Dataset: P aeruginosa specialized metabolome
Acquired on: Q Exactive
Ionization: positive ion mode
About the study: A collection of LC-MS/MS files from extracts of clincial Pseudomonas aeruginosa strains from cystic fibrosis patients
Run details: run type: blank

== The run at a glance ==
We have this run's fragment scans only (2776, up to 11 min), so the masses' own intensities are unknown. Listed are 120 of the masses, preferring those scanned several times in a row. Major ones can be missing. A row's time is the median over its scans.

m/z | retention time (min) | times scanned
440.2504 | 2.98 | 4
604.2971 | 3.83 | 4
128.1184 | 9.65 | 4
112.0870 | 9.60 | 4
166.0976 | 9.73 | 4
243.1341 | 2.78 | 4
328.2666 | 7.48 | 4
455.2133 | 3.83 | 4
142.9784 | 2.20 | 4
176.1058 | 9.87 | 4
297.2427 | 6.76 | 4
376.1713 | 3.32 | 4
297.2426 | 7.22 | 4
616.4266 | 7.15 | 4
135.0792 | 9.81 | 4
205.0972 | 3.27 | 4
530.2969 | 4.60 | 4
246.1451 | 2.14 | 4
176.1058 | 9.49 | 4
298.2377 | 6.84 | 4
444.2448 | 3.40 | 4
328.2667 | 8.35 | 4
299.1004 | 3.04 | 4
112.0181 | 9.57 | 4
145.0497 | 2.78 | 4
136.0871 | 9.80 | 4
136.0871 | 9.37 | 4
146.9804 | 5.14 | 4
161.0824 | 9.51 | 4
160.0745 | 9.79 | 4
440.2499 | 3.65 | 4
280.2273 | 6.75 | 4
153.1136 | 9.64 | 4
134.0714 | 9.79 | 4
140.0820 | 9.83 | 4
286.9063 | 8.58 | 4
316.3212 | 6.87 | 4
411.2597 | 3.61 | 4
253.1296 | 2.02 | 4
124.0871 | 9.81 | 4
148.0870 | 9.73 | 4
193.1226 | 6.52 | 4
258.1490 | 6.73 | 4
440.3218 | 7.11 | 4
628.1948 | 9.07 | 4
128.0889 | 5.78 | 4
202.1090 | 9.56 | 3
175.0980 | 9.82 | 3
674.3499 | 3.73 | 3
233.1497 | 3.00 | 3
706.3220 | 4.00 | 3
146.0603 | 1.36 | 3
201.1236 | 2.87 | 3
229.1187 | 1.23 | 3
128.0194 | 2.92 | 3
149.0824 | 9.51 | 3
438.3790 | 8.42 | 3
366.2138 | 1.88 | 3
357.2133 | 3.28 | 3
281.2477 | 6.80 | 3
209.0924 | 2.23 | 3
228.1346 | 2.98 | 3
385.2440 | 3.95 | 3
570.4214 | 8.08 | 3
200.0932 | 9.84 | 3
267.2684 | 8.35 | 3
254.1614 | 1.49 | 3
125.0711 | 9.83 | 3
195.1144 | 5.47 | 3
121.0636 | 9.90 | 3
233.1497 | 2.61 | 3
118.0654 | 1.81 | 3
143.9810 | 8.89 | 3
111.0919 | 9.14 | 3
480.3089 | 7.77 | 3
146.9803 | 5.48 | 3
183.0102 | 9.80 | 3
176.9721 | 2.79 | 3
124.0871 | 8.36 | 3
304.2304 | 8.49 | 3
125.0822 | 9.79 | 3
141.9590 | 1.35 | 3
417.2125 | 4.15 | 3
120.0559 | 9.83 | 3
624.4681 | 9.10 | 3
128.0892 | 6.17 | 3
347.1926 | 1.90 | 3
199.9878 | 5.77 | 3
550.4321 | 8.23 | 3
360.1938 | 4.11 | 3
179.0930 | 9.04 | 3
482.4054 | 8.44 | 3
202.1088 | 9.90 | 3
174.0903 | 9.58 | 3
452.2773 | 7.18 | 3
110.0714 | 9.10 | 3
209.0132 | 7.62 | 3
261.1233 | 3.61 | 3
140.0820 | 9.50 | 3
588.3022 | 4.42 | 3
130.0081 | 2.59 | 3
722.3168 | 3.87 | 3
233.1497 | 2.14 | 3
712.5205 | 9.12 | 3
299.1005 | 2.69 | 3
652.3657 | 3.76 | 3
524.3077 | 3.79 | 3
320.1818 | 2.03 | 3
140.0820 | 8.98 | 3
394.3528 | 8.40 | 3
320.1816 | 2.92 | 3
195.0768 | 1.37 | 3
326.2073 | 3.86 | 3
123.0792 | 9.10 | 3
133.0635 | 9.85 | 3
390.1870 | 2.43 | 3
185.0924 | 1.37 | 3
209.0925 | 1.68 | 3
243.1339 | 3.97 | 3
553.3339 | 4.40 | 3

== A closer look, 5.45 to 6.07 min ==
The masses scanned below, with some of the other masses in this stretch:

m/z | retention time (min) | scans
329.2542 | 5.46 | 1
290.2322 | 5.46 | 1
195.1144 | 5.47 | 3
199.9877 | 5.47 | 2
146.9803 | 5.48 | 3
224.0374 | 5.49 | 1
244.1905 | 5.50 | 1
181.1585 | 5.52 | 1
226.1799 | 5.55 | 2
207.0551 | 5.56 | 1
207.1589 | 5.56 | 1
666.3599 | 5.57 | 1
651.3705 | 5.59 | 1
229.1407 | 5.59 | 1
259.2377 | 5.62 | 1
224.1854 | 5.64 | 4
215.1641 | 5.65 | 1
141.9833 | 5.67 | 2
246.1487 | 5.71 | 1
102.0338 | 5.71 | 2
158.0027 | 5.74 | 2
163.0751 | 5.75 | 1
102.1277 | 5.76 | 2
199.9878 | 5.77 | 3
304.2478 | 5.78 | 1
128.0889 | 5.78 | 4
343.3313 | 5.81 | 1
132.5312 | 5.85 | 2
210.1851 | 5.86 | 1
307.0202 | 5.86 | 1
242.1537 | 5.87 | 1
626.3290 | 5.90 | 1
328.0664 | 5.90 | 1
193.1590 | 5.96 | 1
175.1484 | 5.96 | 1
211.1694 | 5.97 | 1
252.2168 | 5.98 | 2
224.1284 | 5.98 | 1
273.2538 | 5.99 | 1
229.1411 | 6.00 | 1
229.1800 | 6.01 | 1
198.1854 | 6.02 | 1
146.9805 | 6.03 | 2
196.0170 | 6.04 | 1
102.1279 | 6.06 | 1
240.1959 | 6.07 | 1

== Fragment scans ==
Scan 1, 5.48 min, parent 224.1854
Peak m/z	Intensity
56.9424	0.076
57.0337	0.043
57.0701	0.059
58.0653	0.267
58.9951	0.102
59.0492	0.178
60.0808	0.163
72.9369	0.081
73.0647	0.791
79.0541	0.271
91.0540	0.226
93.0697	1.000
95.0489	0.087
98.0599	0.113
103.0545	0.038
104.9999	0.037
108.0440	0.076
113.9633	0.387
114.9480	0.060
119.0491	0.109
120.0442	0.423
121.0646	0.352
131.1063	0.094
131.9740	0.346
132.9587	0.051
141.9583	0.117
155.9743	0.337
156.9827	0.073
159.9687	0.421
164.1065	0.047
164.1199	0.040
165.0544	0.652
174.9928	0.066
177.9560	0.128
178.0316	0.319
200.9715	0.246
Best ion formula, uncertain: C10H26NO4+.

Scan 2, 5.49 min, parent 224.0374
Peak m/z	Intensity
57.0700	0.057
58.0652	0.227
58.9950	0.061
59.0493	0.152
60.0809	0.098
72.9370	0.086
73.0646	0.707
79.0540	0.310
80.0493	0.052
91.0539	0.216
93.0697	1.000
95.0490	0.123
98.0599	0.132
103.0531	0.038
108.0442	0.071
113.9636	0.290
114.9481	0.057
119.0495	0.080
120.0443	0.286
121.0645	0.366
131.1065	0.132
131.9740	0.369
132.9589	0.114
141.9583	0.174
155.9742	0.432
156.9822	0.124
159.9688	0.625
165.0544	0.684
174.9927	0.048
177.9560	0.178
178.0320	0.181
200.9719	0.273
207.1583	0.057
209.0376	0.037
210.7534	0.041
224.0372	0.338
[M+H]+ of C10H9NO3S; a weak lead is Dihydroaeruginoic acid, O=C(O)C1CSC(c2ccccc2O)=N1 or something close to it. This scan alone may not settle the call.
Structure candidates for C10H9NO3S [M+H]+, most likely first:
Dihydroaeruginoic acid, O=C(O)C1CSC(c2ccccc2O)=N1: 0.39
O=C(O)C1CN=C(c2ccc(O)cc2)S1: 0.04
something else: 0.57
Peaks:
224.0372 = C10H10NO3S+ precursor
178.0320 = C9H8NOS+ (loss of CH2O2)
165.0544 = C9H9O3+ (loss of CHNS)
156.9822 = C5H3NO3S+•
141.9583 = C4NO3S+ (loss of C6H10)
131.9740 = C3H2NO3S+ (loss of C7H8)
121.0645 = C8H9O+ (loss of C2HNO2S)
120.0443 = C7H6NO+ (loss of C3H4O2S)
119.0495 = C8H7O+ (loss of C2H3NO2S)
113.9636 = C3NO2S+ (loss of C7H10O)
108.0442 = C6H6NO+ (loss of C4H4O2S)
95.0490 = C6H7O+ (loss of C4H3NO2S)
93.0697 = C7H9+ (loss of C3HNO3S)
91.0539 = C7H7+ (loss of C3H3NO3S)
80.0493 = C5H6N+ (loss of C5H4O3S)
79.0540 = C6H7+ (loss of C4H3NO3S)
58.9950 = C2H3S+ (loss of C8H7NO3)

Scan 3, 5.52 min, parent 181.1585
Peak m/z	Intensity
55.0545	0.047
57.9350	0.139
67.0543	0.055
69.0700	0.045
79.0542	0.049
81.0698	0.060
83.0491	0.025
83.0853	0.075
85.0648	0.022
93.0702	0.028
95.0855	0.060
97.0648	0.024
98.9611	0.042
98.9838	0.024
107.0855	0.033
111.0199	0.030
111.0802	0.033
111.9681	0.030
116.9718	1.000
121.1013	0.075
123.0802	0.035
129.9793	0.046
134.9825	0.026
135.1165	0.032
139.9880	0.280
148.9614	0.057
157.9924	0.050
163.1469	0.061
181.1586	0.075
Composition C12H21O+; not identified further. Some main peaks are unassigned, so the spectrum may be mixed.

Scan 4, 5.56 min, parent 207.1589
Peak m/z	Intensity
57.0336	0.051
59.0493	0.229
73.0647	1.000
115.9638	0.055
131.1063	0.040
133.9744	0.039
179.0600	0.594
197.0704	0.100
C10H23O4+; most likely C10H22O4 as [M+H]+. No structure assigned.
Structure candidates for C10H22O4 [M+H]+, most likely first:
COCC(C)OCC(C)OCC(C)O: 0.15
2-[2-(2-methoxypropoxy)propoxy]propan-1-ol, COC(C)COC(C)COC(C)CO: 0.07
3-[3-(3-methoxypropoxy)propoxy]propan-1-ol, COCCCOCCCOCCCO: 0.04
something else: 0.74
Peaks:
131.1063 = C7H15O2+ (loss of C3H8O2)
73.0647 = C4H9O+ (loss of C6H14O3)
59.0493 = C3H7O+ (loss of C7H16O3)
57.0336 = C3H5O+

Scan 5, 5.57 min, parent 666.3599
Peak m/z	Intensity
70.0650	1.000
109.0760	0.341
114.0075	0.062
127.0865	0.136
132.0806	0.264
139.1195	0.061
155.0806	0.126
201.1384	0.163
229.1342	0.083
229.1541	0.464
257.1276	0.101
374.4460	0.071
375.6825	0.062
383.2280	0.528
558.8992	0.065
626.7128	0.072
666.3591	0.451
C34H48N7O7+; most likely C34H47N7O7 as [M+H]+. No structure assigned.
Peaks:
666.3591 = C34H48N7O7+ precursor
383.2280 = C18H31N4O5+
257.1276 = C15H17N2O2+
229.1541 = C11H21N2O3+
229.1342 = C14H17N2O+
201.1384 = C13H17N2+
155.0806 = C7H11N2O2+
132.0806 = C9H10N+
127.0865 = C6H11N2O+
109.0760 = C6H9N2+
70.0650 = C4H8N+

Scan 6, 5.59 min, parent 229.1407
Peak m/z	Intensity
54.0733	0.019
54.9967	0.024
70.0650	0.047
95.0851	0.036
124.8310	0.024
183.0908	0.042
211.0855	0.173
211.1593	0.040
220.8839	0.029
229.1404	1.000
Low-mass fragments fit 70.0650 C4H8N+.

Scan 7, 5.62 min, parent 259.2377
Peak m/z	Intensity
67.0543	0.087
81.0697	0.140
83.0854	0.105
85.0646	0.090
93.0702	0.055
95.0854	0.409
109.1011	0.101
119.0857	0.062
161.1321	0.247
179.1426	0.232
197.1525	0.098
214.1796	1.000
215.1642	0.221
Neutral losses: C2H7N to 214.1796. Low-mass fragments fit 109.1011 C8H13+, 95.0854 C7H11+, 85.0646 C5H9O+, 83.0854 C6H11+, 81.0697 C6H9+, 67.0543 C5H7+. Ranked ion formulas (unconfirmed): C14H31N2O2+ 0.37.

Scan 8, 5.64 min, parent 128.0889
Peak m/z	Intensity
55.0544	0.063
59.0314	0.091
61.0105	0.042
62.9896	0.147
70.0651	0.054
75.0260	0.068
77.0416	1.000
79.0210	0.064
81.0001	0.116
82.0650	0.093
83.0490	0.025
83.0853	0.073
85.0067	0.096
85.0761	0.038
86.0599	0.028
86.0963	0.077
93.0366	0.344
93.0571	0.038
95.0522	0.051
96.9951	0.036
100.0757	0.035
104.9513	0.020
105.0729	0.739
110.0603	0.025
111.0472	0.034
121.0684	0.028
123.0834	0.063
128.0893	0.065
Not annotated.

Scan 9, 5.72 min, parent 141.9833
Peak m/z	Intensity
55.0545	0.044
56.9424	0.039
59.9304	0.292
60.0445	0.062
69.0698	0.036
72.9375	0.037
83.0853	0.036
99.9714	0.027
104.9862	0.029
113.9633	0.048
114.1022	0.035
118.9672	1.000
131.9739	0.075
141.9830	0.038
Likely inorganic or metal-containing ion.

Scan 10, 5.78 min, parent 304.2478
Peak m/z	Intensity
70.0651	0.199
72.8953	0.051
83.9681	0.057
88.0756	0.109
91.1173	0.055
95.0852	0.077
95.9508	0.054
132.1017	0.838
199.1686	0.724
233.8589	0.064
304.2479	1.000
Ranked ion formulas (unconfirmed): C16H34NO4+ 0.58. Under C16H34NO4+: assigned product ions: 199.1686 C12H23O2+, 132.1017 C6H14NO2+, 95.0852 C7H11+, 88.0756 C4H10NO+, 70.0651 C4H8N+.

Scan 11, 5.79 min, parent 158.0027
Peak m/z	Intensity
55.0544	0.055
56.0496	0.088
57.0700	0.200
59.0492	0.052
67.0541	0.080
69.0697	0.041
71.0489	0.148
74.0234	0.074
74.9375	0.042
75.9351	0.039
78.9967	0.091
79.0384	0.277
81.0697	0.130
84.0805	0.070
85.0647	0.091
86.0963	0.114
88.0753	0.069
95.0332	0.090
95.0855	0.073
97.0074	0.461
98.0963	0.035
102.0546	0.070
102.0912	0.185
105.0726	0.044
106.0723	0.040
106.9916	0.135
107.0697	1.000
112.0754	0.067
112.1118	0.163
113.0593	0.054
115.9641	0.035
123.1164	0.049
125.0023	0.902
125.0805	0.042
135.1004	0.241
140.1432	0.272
No confident match or formula.

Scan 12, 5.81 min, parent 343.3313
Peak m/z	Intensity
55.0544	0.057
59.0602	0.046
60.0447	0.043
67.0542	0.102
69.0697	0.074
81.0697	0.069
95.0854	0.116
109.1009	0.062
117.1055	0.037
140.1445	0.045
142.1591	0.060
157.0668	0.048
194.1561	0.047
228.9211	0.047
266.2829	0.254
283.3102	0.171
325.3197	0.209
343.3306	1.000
Neutral losses: H2O to 325.3197, C2H4O2 to 283.3102. Low-mass fragments fit 142.1591 C9H20N+, 109.1009 C8H13+, 95.0854 C7H11+, 81.0697 C6H9+, 69.0697 C5H9+, 67.0542 C5H7+, 60.0447 C2H6NO+, 59.0602 C2H7N2+, 55.0544 C4H7+.

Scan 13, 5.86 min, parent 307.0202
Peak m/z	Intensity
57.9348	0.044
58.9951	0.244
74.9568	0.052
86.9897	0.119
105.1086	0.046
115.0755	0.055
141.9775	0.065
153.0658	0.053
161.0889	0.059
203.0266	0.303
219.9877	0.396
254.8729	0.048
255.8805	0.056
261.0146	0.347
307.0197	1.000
Tentatively O=C(O)C1CSC(c2csc(-c3ccccc3O)n2)=N1 (C13H10N2O3S2, [M+H]+).
Structure candidates for C13H10N2O3S2 [M+H]+, most likely first:
O=C(O)C1CSC(c2csc(-c3ccccc3O)n2)=N1: 0.50
C=COc1ccc2nc(C3=NC(C(=O)O)CS3)sc2c1: 0.06
O=C(O)C1CSC(C=Cc2nc3ccc(O)cc3s2)=N1: 0.03
something else: 0.41
Peaks:
307.0197 = C13H11N2O3S2+ precursor
261.0146 = C12H9N2OS2+ (loss of CH2O2)
219.9877 = C10H6NOS2+ (loss of C3H5NO2)
203.0266 = C10H7N2OS+ (loss of C3H4O2S)
141.9775 = C5H4NS2+ (loss of C8H7NO3)
86.9897 = C3H3OS+
58.9951 = C2H3S+

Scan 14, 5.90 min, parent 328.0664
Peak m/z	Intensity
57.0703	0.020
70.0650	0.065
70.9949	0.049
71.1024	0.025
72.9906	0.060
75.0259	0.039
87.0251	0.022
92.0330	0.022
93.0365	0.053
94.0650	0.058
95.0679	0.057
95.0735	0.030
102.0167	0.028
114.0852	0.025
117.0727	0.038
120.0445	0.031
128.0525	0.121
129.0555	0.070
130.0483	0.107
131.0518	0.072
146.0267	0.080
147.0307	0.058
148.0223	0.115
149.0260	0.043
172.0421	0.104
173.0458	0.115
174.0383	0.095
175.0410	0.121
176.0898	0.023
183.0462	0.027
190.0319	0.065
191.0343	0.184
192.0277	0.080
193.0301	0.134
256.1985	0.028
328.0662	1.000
Low-mass fragments fit 94.0650 C6H8N+, 70.0650 C4H8N+, 57.0703 C4H9+.

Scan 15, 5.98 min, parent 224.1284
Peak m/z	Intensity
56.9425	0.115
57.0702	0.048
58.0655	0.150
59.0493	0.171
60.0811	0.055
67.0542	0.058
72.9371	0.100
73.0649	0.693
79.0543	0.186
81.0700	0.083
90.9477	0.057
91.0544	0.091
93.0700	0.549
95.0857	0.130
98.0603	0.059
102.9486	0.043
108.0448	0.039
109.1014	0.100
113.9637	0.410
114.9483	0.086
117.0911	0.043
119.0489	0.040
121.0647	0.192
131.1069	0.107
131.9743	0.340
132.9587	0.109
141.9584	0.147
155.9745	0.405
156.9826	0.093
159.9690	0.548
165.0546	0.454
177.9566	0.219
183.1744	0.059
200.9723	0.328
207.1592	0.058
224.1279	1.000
Best ion formula, uncertain: C12H18NO3+.
Peaks:
224.1279 = C12H18NO3+ precursor
165.0546 = C9H9O3+ (loss of C3H9N)
131.1069 = C7H15O2+ (loss of C5H3NO)
121.0647 = C8H9O+ (loss of C4H9NO2)
119.0489 = C8H7O+ (loss of C4H11NO2)
117.0911 = C6H13O2+ (loss of C6H5NO)
109.1014 = C8H13+ (loss of C4H5NO3)
108.0448 = C6H6NO+ (loss of C6H12O2)
98.0603 = C5H8NO+ (loss of C7H10O2)
95.0857 = C7H11+ (loss of C5H7NO3)
93.0700 = C7H9+ (loss of C5H9NO3)
91.0544 = C7H7+ (loss of C5H11NO3)
81.0700 = C6H9+ (loss of C6H9NO3)
79.0543 = C6H7+ (loss of C6H11NO3)
73.0649 = C4H9O+ (loss of C8H9NO2)
67.0542 = C5H7+ (loss of C7H11NO3)
60.0811 = C3H10N+ (loss of C9H8O3)
59.0493 = C3H7O+ (loss of C9H11NO2)
58.0655 = C3H8N+ (loss of C9H10O3)
57.0702 = C4H9+ (loss of C8H9NO3)

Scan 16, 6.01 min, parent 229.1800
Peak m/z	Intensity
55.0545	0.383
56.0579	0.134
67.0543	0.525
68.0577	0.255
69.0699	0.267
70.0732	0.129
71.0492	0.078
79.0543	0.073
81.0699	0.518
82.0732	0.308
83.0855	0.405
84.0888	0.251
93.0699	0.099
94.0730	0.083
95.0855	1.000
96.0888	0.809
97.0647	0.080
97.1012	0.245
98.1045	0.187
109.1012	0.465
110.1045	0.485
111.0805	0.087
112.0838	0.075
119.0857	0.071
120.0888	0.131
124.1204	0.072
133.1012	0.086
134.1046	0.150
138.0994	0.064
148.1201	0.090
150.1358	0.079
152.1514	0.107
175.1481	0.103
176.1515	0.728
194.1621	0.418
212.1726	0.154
C13H25O3+; most likely C13H24O3 as [M+H]+. No structure assigned.

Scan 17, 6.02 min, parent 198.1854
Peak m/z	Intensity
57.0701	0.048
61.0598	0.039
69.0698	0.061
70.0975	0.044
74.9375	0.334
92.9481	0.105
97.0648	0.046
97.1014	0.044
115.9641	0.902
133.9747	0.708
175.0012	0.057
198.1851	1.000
Low-mass fragments fit 97.0648 C6H9O+, 69.0698 C5H9+, 57.0701 C4H9+.

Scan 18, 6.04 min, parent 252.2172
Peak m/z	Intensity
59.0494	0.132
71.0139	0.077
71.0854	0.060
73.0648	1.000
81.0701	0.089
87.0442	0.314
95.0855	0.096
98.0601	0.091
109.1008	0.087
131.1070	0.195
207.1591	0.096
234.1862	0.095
C12H30NO4+; most likely C12H26O4 as [M+NH4]+. No structure assigned.
Structure candidates for C12H26O4 [M+NH4]+, most likely first:
2-[2-(2-ethoxypropoxy)propoxy]-1-methoxypropane, CCOC(C)COC(C)COC(C)COC: 0.24
1-ethoxy-2-[2-(2-methoxypropoxy)propoxy]propane, CCOCC(C)OCC(C)OCC(C)OC: 0.24
something else: 0.52
Peaks:
207.1591 = C10H23O4+ (loss of C2H7N)
131.1070 = C7H15O2+
109.1008 = C8H13+
95.0855 = C7H11+
87.0442 = C4H7O2+
81.0701 = C6H9+
73.0648 = C4H9O+
71.0854 = C5H11+
59.0494 = C3H7O+

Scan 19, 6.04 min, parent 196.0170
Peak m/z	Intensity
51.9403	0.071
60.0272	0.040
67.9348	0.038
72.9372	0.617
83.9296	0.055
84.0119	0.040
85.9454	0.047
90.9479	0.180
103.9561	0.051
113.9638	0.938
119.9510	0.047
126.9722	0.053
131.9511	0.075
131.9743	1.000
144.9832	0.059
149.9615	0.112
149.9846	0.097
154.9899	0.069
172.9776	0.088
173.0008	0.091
Likely inorganic or metal-containing ion.

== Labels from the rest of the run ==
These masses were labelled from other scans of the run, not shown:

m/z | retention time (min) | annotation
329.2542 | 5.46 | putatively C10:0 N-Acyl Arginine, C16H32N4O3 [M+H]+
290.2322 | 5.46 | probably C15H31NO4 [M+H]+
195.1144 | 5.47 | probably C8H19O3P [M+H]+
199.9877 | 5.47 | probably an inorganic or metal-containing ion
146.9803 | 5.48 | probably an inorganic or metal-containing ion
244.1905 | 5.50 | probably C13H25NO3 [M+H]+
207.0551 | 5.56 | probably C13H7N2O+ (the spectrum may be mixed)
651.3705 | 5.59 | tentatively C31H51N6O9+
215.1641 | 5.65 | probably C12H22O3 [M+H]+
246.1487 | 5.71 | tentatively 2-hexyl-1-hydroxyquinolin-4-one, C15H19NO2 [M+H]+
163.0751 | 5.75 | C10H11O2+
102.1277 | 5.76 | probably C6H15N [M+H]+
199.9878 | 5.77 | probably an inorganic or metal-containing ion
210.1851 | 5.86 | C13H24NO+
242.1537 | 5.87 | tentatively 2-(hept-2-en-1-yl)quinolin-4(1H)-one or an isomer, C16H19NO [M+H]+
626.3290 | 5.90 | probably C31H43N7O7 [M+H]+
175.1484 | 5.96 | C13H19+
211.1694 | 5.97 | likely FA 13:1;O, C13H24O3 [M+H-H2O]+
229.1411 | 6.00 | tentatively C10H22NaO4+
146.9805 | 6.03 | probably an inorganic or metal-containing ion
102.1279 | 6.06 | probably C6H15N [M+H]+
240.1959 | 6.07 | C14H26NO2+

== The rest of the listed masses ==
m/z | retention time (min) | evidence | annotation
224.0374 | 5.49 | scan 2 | tentatively Dihydroaeruginoic acid or an isomer, C10H9NO3S [M+H]+
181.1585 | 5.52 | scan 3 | probably C12H21O+ (the spectrum may be mixed)
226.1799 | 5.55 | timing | probably [M+H-H2O]+ of the molecule that gives 244.1905 (C13H25NO3)
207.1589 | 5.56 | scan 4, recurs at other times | probably C10H22O4 [M+H]+ (perhaps background, or a peak's tail)
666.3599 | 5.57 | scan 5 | probably C34H47N7O7 [M+H]+
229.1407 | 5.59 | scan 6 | unlabelled
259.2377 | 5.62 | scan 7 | unlabelled
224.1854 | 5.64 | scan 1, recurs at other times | tentatively C10H26NO4+ (perhaps background, or a peak's tail)
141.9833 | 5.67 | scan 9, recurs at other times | probably an inorganic or metal-containing ion (perhaps background, or a peak's tail)
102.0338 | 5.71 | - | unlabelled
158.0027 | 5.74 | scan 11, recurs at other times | unlabelled (perhaps background, or a peak's tail)
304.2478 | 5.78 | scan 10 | unlabelled
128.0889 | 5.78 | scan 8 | unlabelled
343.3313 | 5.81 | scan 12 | unlabelled
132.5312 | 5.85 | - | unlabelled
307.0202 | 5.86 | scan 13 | tentatively O=C(O)C1CSC(c2csc(-c3ccccc3O)n2)=N1, C13H10N2O3S2 [M+H]+
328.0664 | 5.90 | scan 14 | unlabelled
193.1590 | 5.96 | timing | probably [M+H-2H2O]+ of the molecule that gives 211.1694 (likely FA 13:1;O)
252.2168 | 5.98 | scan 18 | probably C12H26O4 [M+NH4]+
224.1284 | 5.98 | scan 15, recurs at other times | tentatively C12H18NO3+ (perhaps background, or a peak's tail)
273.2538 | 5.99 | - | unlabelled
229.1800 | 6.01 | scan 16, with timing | probably [M+H]+ of the molecule that gives 211.1694 (likely FA 13:1;O)
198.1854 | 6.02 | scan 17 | unlabelled
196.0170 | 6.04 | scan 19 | probably an inorganic or metal-containing ion

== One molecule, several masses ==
- At 5.50 min, 2 masses probably come from one molecule, C13H25NO3: 244.1905 [M+H]+ and 226.1799 [M+H-H2O]+.
- At 5.97 min, 3 masses probably come from one molecule, likely FA 13:1;O (C13H24O3): 211.1694 [M+H-H2O]+, 229.1800 [M+H]+ and 193.1590 [M+H-2H2O]+.